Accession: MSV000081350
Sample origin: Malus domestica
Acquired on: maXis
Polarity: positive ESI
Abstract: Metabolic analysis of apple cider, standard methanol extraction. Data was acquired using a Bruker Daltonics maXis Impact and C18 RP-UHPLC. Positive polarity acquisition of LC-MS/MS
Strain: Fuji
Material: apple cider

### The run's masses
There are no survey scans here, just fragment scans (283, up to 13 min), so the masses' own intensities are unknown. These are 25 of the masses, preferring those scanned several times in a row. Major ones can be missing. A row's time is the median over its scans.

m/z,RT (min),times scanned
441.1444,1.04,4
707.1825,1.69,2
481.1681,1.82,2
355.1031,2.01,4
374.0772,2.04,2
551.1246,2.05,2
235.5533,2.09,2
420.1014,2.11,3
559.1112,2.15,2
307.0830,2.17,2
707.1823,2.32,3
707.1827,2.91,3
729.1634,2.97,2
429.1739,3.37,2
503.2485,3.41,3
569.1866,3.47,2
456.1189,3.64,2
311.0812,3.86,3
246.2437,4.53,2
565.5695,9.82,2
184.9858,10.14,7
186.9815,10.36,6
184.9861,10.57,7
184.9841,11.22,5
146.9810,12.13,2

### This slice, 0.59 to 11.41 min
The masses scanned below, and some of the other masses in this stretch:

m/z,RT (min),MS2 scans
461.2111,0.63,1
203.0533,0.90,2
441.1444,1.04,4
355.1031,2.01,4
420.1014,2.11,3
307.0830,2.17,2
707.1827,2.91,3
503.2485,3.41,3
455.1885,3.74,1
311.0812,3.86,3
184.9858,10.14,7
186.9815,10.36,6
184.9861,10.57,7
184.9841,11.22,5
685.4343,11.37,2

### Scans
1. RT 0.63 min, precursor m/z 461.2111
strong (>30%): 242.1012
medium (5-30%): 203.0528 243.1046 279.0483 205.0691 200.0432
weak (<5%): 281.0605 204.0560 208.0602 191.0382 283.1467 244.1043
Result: Ion formula C18H34N2NaO10+; adduct and structure open. A better scan would help confirm this.
Peaks: m/z 205.0691 C6H14NaO6+ | m/z 242.1012 C9H17NNaO5+ | m/z 279.0483 C8H11N2O9+

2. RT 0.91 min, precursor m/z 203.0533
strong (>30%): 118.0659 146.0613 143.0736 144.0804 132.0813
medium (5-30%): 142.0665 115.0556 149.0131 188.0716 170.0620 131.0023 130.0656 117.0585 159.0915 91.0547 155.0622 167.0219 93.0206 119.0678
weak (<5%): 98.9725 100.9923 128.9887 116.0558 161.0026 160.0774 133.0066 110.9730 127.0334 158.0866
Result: Small ions: 142.0665 C10H8N+, 130.0656 C9H8N+, 115.0556 C9H7+, 91.0547 C7H7+.

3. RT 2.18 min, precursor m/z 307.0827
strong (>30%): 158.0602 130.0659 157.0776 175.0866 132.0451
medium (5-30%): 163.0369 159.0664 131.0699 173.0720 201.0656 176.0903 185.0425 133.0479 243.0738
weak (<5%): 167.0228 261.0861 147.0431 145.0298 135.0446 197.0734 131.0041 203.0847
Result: Ion formula probably C15H15O7+. A better scan would help confirm this. Much of the strong signal is not assigned to this ion.

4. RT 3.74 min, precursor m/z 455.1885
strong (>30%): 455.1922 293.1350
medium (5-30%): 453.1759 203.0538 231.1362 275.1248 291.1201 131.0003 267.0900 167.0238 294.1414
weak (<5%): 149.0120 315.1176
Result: Ion formula C20H32NaO10+; adduct and structure open. A better scan would help confirm this.

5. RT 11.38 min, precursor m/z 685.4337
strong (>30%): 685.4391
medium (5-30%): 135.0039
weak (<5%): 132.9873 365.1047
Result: Ion formula probably C42H63NaO4P+. Another ion of the same compound would help confirm this.

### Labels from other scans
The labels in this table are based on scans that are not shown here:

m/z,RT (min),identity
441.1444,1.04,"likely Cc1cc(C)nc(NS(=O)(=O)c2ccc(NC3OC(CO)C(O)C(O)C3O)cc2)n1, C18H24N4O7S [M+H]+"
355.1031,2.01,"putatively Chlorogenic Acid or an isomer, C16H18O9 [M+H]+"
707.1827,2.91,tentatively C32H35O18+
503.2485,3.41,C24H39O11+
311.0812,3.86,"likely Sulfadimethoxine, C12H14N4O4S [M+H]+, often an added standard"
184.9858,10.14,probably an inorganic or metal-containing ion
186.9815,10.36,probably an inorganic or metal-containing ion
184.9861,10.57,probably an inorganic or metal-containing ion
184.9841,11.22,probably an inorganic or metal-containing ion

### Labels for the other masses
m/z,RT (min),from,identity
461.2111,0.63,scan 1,probably C18H34N2NaO10+
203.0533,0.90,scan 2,unassigned
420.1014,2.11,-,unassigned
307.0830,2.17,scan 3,tentatively C15H15O7+ (the spectrum may be mixed)
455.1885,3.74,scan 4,probably C20H32NaO10+
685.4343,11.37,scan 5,tentatively C42H63NaO4P+